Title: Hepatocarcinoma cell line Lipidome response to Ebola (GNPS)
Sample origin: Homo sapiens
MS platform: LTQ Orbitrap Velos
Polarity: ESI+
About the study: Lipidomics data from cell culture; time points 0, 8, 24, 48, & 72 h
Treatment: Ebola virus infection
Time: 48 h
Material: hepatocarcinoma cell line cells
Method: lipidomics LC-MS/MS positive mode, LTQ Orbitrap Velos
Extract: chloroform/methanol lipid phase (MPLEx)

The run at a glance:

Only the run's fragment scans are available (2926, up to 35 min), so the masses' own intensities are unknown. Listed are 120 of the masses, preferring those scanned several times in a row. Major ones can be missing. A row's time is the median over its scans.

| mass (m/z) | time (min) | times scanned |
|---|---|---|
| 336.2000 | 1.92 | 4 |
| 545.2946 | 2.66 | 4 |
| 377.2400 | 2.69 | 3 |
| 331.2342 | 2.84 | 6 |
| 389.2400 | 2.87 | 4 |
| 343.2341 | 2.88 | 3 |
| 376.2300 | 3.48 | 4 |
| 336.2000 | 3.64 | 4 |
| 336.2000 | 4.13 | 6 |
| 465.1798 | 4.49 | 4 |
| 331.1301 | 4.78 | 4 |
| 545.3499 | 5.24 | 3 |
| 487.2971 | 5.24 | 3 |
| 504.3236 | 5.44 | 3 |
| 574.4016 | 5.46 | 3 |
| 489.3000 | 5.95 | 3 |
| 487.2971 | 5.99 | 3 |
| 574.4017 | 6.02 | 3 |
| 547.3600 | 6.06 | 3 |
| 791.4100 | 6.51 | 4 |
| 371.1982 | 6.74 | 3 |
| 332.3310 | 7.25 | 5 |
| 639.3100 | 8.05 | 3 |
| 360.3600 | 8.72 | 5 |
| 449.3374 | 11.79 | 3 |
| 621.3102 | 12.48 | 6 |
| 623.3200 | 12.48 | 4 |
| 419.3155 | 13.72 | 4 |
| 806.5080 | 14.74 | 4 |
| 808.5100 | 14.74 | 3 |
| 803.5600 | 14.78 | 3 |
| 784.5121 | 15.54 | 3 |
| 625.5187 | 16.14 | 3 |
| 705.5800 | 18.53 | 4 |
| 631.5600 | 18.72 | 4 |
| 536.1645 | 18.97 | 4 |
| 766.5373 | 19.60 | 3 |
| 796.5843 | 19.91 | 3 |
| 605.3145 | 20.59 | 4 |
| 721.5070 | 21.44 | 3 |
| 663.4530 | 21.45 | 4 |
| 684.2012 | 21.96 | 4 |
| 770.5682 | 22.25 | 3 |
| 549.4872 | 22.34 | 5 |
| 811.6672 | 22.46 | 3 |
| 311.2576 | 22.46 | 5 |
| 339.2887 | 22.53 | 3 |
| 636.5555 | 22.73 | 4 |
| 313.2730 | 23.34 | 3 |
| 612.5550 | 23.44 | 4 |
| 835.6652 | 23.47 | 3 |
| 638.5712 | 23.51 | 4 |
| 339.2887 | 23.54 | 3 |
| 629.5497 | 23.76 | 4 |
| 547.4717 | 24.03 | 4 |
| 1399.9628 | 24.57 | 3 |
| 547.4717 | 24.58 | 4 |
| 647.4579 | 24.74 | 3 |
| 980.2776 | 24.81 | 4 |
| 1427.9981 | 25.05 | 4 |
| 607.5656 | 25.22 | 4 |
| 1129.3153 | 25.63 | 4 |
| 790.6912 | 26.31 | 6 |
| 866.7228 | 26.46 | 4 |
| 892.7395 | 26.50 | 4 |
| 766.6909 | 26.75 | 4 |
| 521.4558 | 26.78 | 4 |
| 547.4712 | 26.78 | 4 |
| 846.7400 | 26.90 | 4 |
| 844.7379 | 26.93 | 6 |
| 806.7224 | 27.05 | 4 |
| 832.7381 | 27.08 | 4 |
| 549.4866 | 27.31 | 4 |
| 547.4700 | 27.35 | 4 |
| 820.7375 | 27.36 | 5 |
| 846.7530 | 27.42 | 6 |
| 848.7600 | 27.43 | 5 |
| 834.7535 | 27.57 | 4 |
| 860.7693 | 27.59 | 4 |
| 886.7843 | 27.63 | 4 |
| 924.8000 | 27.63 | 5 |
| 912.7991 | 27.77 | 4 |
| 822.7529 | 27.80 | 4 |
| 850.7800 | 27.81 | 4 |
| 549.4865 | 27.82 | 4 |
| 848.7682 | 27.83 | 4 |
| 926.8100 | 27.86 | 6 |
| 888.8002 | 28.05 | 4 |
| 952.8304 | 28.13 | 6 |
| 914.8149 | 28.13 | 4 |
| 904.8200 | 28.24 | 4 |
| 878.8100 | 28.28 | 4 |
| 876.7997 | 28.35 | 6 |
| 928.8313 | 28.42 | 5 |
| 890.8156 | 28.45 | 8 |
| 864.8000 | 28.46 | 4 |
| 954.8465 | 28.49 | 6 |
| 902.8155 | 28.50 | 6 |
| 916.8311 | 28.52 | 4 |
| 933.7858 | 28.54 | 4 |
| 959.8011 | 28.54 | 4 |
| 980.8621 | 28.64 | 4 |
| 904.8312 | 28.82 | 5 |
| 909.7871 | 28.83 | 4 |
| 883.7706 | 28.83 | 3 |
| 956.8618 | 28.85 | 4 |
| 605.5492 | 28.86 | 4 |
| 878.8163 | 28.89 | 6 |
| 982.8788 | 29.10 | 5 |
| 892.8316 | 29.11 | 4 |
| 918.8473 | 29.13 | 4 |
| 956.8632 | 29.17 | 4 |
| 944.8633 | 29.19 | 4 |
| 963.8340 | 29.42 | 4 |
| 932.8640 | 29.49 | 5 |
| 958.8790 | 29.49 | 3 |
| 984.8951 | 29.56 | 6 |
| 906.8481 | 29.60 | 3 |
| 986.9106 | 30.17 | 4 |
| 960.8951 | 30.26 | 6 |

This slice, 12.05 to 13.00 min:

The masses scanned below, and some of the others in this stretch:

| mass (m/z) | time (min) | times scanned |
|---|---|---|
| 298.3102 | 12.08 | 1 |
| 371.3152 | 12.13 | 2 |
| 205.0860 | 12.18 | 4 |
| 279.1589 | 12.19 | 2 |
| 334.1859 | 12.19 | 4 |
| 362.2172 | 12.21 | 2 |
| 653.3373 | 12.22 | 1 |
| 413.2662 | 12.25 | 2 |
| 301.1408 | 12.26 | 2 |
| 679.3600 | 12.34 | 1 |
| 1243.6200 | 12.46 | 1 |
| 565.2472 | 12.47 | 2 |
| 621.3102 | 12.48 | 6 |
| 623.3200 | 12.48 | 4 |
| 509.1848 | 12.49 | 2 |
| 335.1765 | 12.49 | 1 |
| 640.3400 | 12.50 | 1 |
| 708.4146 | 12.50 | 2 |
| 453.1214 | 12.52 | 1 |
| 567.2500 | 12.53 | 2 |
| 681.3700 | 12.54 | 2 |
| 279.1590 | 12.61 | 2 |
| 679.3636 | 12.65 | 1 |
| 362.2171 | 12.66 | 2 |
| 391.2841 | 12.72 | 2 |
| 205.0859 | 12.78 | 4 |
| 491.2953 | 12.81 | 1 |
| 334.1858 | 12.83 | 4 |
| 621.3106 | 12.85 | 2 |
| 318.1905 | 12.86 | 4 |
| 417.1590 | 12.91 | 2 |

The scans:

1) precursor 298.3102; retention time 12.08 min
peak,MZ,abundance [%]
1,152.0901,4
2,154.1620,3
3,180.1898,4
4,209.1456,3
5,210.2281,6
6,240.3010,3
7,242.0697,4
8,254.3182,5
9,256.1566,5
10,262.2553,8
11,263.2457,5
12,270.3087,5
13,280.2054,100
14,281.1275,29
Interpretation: Best ion formula, uncertain: C19H40NO+. Some main peaks are unassigned, so the spectrum may be mixed.

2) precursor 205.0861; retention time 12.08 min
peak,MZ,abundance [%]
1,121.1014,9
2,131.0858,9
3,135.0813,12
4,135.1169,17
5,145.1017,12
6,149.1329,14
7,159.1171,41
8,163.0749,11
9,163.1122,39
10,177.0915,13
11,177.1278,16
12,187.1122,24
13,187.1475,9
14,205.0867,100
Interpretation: Best ion formula, uncertain: C12H13O3+. A better scan would help confirm this.

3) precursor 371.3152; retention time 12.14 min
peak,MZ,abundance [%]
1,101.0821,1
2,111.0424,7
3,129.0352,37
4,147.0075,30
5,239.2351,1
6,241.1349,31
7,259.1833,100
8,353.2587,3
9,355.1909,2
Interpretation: Ion formula C22H43O4+; adduct and structure open. A better scan would help confirm this. Some main peaks are unassigned, so the spectrum may be mixed.

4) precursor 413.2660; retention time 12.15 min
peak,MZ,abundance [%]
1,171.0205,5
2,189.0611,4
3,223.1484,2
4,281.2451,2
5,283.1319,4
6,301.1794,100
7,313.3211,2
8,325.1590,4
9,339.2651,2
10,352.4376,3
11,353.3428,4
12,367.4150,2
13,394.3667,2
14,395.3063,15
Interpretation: Best ion formula, uncertain: C24H38NaO4+.
Fragment ions:
m/z 301.1794 C19H25O3+

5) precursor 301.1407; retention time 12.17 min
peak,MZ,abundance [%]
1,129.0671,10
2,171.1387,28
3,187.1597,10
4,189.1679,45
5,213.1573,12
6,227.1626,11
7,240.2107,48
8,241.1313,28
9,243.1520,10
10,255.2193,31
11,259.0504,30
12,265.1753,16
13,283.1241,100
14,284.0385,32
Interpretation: Best ion formula, uncertain: C16H22NaO4+. Some main peaks are unassigned, so the spectrum may be mixed.

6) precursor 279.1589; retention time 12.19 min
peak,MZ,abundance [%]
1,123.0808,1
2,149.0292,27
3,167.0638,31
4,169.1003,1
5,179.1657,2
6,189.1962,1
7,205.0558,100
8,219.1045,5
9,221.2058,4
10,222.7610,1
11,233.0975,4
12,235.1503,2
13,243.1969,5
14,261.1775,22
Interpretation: Ion formula C16H23O4+; adduct and structure open. A better scan would help confirm this. Some main peaks are unassigned, so the spectrum may be mixed.

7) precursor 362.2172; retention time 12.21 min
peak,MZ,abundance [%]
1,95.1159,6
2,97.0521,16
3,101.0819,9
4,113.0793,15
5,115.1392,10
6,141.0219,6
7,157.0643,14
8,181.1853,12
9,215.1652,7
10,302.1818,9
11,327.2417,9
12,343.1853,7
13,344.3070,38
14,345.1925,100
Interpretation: Ion formula C17H32NO7+; adduct and structure open. A better scan would help confirm this.

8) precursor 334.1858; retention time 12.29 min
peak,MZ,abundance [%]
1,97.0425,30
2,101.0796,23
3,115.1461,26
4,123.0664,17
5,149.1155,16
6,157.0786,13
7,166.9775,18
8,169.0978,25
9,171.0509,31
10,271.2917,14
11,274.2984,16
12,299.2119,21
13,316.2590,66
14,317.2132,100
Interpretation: Low-mass fragments fit 169.0978 C8H13N2O2+, 123.0664 C5H7N4+. No formula scored well. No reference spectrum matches.

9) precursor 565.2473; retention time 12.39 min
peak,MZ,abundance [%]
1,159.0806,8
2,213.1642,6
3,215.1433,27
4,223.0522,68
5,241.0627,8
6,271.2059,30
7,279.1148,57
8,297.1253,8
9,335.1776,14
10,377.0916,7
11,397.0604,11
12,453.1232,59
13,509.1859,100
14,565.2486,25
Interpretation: Best ion formula, uncertain: C29H43O7P2+.
Fragment ions:
m/z 159.0806 C11H11O+
m/z 213.1642 C16H21+
m/z 215.1433 C15H19O+
m/z 223.0522 C11H12O3P+
m/z 241.0627 C11H14O4P+
m/z 271.2059 C19H27O+
m/z 279.1148 C15H20O3P+
m/z 297.1253 C15H22O4P+
m/z 335.1776 C19H28O3P+
m/z 377.0916 C15H23O7P2+
m/z 397.0604 C17H19O7P2+
m/z 453.1232 C21H27O7P2+
m/z 509.1859 C25H35O7P2+
m/z 565.2486 C29H43O7P2+ precursor

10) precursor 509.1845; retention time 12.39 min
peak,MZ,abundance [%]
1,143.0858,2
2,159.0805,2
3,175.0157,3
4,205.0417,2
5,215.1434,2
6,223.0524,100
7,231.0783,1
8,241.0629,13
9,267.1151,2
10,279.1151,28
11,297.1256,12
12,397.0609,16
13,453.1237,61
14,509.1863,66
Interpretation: Reads as metal adduct ion.

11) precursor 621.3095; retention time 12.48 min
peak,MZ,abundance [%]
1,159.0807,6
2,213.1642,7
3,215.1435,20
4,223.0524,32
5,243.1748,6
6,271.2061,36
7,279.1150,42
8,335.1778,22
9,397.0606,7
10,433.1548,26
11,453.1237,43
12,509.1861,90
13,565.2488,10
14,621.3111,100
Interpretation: Likely formula C33H50O7P2 ([M+H]+, ion C33H51O7P2+).
Fragment ions:
m/z 159.0807 C11H11O+
m/z 213.1642 C16H21+
m/z 215.1435 C15H19O+
m/z 223.0524 C11H12O3P+
m/z 243.1748 C17H23O+
m/z 271.2061 C19H27O+
m/z 279.1150 C15H20O3P+
m/z 335.1778 C19H28O3P+
m/z 397.0606 C17H19O7P2+
m/z 433.1548 C19H31O7P2+
m/z 453.1237 C21H27O7P2+
m/z 509.1861 C25H35O7P2+
m/z 565.2488 C29H43O7P2+
m/z 621.3111 C33H51O7P2+ precursor

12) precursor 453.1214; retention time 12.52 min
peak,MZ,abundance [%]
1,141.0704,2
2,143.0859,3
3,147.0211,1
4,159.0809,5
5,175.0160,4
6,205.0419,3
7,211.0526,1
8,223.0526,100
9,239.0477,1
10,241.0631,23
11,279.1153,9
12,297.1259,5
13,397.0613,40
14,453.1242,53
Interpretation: Tentative formulas, best first: C21H27O7P2+, score 0.12. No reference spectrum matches.

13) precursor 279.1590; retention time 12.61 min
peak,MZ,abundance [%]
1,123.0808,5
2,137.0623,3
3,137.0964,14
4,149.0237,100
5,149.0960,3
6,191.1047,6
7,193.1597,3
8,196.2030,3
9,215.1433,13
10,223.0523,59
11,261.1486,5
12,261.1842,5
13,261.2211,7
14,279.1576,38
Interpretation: [M+H]+ of C16H22O4; a weak lead is Dibutyl phthalate, CCCCOC(=O)c1ccccc1C(=O)OCCCC or something close to it.
Fragment ions:
m/z 123.0808 C8H11O+
m/z 137.0964 C9H13O+
m/z 149.0237 C8H5O3+
m/z 215.1433 C15H19O+
m/z 261.1486 C16H21O3+
m/z 279.1576 C16H23O4+ precursor

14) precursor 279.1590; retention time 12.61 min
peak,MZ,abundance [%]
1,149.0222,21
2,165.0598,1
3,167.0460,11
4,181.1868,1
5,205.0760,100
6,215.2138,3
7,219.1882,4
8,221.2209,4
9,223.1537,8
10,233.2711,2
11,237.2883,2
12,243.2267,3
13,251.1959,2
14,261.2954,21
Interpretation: Ion formula C16H23O4+; adduct and structure open. A better scan would help confirm this. Some main peaks are unassigned, so the spectrum may be mixed.

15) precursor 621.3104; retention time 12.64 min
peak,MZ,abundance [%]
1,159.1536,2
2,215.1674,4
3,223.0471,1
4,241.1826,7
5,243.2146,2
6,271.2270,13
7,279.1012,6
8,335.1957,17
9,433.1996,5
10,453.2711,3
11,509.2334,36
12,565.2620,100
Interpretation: Ion formula C33H51O7P2+; adduct and structure open. A better scan would help confirm this.

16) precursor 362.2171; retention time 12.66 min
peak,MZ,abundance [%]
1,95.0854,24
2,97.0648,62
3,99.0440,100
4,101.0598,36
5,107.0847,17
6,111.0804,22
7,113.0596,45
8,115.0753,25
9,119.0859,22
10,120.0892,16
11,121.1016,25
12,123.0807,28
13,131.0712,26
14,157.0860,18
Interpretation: Likely formula C17H28O7 ([M+NH4]+, ion C17H32NO7+).
Fragment ions:
m/z 95.0854 C7H11+
m/z 97.0648 C6H9O+
m/z 99.0440 C5H7O2+
m/z 101.0598 C5H9O2+
m/z 107.0847 C8H11+
m/z 111.0804 C7H11O+
m/z 113.0596 C6H9O2+
m/z 115.0753 C6H11O2+
m/z 119.0859 C9H11+
m/z 121.1016 C9H13+
m/z 123.0807 C8H11O+
m/z 131.0712 C6H11O3+
m/z 157.0860 C8H13O3+

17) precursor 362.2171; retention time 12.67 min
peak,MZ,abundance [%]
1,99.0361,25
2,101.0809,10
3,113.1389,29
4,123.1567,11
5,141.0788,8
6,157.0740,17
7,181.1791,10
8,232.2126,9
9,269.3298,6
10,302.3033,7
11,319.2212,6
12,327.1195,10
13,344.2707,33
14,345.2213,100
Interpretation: Ion formula C17H32NO7+; adduct and structure open. A better scan would help confirm this. Some main peaks are unassigned, so the spectrum may be mixed.

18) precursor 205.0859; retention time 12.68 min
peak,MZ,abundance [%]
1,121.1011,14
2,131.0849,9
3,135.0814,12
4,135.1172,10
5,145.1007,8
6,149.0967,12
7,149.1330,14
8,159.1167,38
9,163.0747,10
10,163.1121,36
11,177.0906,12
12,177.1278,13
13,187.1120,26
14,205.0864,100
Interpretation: Best ion formula, uncertain: C12H13O3+. A better scan would help confirm this.

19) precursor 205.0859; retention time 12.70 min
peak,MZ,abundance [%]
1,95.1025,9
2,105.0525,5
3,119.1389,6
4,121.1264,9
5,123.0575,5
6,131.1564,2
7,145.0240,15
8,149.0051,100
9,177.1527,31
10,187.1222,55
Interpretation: Best ion formula, uncertain: C12H13O3+. A better scan would help confirm this. Some main peaks are unassigned, so the spectrum may be mixed.

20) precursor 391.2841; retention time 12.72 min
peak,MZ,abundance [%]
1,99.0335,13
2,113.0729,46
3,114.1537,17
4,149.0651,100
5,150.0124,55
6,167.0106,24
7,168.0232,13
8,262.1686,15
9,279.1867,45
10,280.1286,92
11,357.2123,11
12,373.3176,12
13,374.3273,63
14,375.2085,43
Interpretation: Best ion formula, uncertain: C24H39O4+. A better scan would help confirm this. Some main peaks are unassigned, so the spectrum may be mixed.

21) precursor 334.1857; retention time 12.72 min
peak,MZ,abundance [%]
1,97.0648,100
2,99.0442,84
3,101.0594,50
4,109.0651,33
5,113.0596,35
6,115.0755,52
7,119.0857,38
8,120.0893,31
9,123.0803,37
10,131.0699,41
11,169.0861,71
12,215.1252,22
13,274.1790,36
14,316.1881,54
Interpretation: Likely formula C15H24O7 ([M+NH4]+, ion C15H28NO7+). A better scan would help confirm this.
Fragment ions:
m/z 97.0648 C6H9O+
m/z 99.0442 C5H7O2+
m/z 101.0594 C5H9O2+
m/z 109.0651 C7H9O+
m/z 113.0596 C6H9O2+
m/z 115.0755 C6H11O2+
m/z 119.0857 C9H11+
m/z 123.0803 C8H11O+
m/z 131.0699 C6H11O3+
m/z 169.0861 C9H13O3+

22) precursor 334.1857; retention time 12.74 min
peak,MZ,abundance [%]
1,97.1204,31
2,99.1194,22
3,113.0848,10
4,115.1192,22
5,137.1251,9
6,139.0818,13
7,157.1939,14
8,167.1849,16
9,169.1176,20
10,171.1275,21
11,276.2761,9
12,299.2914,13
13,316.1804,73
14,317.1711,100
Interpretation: Ion formula C15H28NO7+; adduct and structure open. A better scan would help confirm this. Some main peaks are unassigned, so the spectrum may be mixed.

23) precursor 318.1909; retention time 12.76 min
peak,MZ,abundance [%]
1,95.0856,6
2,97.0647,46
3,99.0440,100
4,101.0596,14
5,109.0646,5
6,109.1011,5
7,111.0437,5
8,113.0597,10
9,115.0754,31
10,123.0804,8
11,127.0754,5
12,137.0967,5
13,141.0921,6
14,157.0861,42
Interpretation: Likely formula C15H24O6 ([M+NH4]+, ion C15H28NO6+).
Fragment ions:
m/z 95.0856 C7H11+
m/z 97.0647 C6H9O+
m/z 99.0440 C5H7O2+
m/z 101.0596 C5H9O2+
m/z 109.0646 C7H9O+
m/z 109.1011 C8H13+
m/z 111.0437 C6H7O2+
m/z 113.0597 C6H9O2+
m/z 115.0754 C6H11O2+
m/z 123.0804 C8H11O+
m/z 127.0754 C7H11O2+
m/z 137.0967 C9H13O+
m/z 141.0921 C8H13O2+
m/z 157.0861 C8H13O3+
Possible structures for C15H24O6 [M+NH4]+ (probability):
0.11 CC=COC1C(C2COC(C)(C)O2)OC2OC(C)(C)OC21
0.89 other

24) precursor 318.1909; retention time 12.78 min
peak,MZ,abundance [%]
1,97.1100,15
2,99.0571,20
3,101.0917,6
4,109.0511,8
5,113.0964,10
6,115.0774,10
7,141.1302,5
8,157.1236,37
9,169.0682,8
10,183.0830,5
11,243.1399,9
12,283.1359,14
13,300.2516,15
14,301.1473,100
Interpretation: Ion formula C15H28NO6+; adduct and structure open. A better scan would help confirm this. Some main peaks are unassigned, so the spectrum may be mixed.

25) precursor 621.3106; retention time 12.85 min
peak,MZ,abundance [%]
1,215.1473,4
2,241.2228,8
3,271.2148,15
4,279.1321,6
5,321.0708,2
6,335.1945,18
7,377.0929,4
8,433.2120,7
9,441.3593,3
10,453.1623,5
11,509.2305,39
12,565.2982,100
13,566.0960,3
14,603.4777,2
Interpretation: Ion formula C33H51O7P2+; adduct and structure open. A better scan would help confirm this. Some main peaks are unassigned, so the spectrum may be mixed.

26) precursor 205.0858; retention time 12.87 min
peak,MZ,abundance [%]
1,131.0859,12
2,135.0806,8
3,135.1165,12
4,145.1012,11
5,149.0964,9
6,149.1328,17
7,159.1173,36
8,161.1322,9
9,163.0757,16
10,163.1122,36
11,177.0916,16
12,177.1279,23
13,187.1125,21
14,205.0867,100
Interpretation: Best ion formula, uncertain: C12H13O3+. A better scan would help confirm this.

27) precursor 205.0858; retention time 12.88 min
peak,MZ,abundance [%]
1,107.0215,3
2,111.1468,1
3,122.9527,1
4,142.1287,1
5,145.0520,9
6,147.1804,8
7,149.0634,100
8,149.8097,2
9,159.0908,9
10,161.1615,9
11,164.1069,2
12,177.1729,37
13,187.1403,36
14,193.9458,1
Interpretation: Best ion formula, uncertain: C12H13O3+. A better scan would help confirm this. Some main peaks are unassigned, so the spectrum may be mixed.

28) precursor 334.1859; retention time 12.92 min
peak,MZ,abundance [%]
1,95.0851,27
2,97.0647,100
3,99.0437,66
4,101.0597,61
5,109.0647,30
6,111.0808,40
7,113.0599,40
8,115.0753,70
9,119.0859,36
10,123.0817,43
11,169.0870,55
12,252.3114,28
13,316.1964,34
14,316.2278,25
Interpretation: Likely formula C15H24O7 ([M+NH4]+, ion C15H28NO7+). A better scan would help confirm this.
Fragment ions:
m/z 95.0851 C7H11+
m/z 97.0647 C6H9O+
m/z 99.0437 C5H7O2+
m/z 101.0597 C5H9O2+
m/z 109.0647 C7H9O+
m/z 111.0808 C7H11O+
m/z 113.0599 C6H9O2+
m/z 115.0753 C6H11O2+
m/z 119.0859 C9H11+
m/z 169.0870 C9H13O3+

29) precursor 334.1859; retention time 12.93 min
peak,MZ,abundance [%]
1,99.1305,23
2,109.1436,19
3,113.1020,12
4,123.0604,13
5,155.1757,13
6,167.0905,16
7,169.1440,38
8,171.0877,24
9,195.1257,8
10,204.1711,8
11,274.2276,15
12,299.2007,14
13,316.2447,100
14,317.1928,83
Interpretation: Ion formula C15H28NO7+; adduct and structure open. A better scan would help confirm this. Some main peaks are unassigned, so the spectrum may be mixed.

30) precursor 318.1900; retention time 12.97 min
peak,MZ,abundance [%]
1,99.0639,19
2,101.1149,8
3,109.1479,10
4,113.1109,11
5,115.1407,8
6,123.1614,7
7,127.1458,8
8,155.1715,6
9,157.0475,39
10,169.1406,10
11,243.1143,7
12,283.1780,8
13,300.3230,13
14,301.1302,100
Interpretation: Ion formula C15H28NO6+; adduct and structure open. A better scan would help confirm this. Some main peaks are unassigned, so the spectrum may be mixed.

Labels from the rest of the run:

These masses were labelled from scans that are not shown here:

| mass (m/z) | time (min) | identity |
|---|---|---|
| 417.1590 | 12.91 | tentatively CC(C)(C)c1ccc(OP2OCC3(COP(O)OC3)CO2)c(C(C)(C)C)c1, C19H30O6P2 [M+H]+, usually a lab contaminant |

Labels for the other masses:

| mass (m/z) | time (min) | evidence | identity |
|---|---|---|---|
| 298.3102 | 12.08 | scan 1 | tentatively C19H40NO+ (the spectrum may be mixed) |
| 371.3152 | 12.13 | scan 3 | probably C22H43O4+ (the spectrum may be mixed) |
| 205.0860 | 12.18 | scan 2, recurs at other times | tentatively C12H13O3+ (perhaps background, or a peak's tail) |
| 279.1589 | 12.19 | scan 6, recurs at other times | probably C16H23O4+ (the spectrum may be mixed) (perhaps background, or a peak's tail) |
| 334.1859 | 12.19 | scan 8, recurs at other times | not assigned (perhaps background, or a peak's tail) |
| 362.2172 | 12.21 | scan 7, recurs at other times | probably C17H32NO7+ (perhaps background, or a peak's tail) |
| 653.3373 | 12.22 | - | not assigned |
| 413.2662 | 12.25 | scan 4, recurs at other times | tentatively C24H38NaO4+ (perhaps background, or a peak's tail) |
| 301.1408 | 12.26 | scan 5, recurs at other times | tentatively C16H22NaO4+ (the spectrum may be mixed) (perhaps background, or a peak's tail) |
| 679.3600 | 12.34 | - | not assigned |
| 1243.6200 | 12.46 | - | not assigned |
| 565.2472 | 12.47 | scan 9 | tentatively C29H43O7P2+ |
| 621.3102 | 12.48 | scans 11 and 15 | probably C33H50O7P2 [M+H]+ |
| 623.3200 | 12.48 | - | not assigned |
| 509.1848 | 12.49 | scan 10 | probably a metal adduct ion |
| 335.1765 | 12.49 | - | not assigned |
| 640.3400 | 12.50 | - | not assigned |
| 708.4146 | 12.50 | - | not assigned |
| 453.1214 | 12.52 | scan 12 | not assigned |
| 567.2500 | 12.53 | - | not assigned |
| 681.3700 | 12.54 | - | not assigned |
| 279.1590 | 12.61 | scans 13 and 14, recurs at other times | tentatively Dibutyl phthalate or an isomer, C16H22O4 [M+H]+, usually a lab contaminant (perhaps background, or a peak's tail) |
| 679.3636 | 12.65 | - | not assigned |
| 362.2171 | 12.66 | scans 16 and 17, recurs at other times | probably C17H28O7 [M+NH4]+ (perhaps background, or a peak's tail) |
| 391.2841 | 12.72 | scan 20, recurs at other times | tentatively C24H39O4+ (the spectrum may be mixed) (perhaps background, or a peak's tail) |
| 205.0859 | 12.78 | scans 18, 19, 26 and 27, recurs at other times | tentatively C12H13O3+ (perhaps background, or a peak's tail) |
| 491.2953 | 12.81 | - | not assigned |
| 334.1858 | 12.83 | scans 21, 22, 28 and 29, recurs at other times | probably C15H24O7 [M+NH4]+ (perhaps background, or a peak's tail) |
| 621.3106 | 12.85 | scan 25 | probably C33H51O7P2+ (the spectrum may be mixed) |
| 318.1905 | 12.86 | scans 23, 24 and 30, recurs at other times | probably C15H24O6 [M+NH4]+ (perhaps background, or a peak's tail) |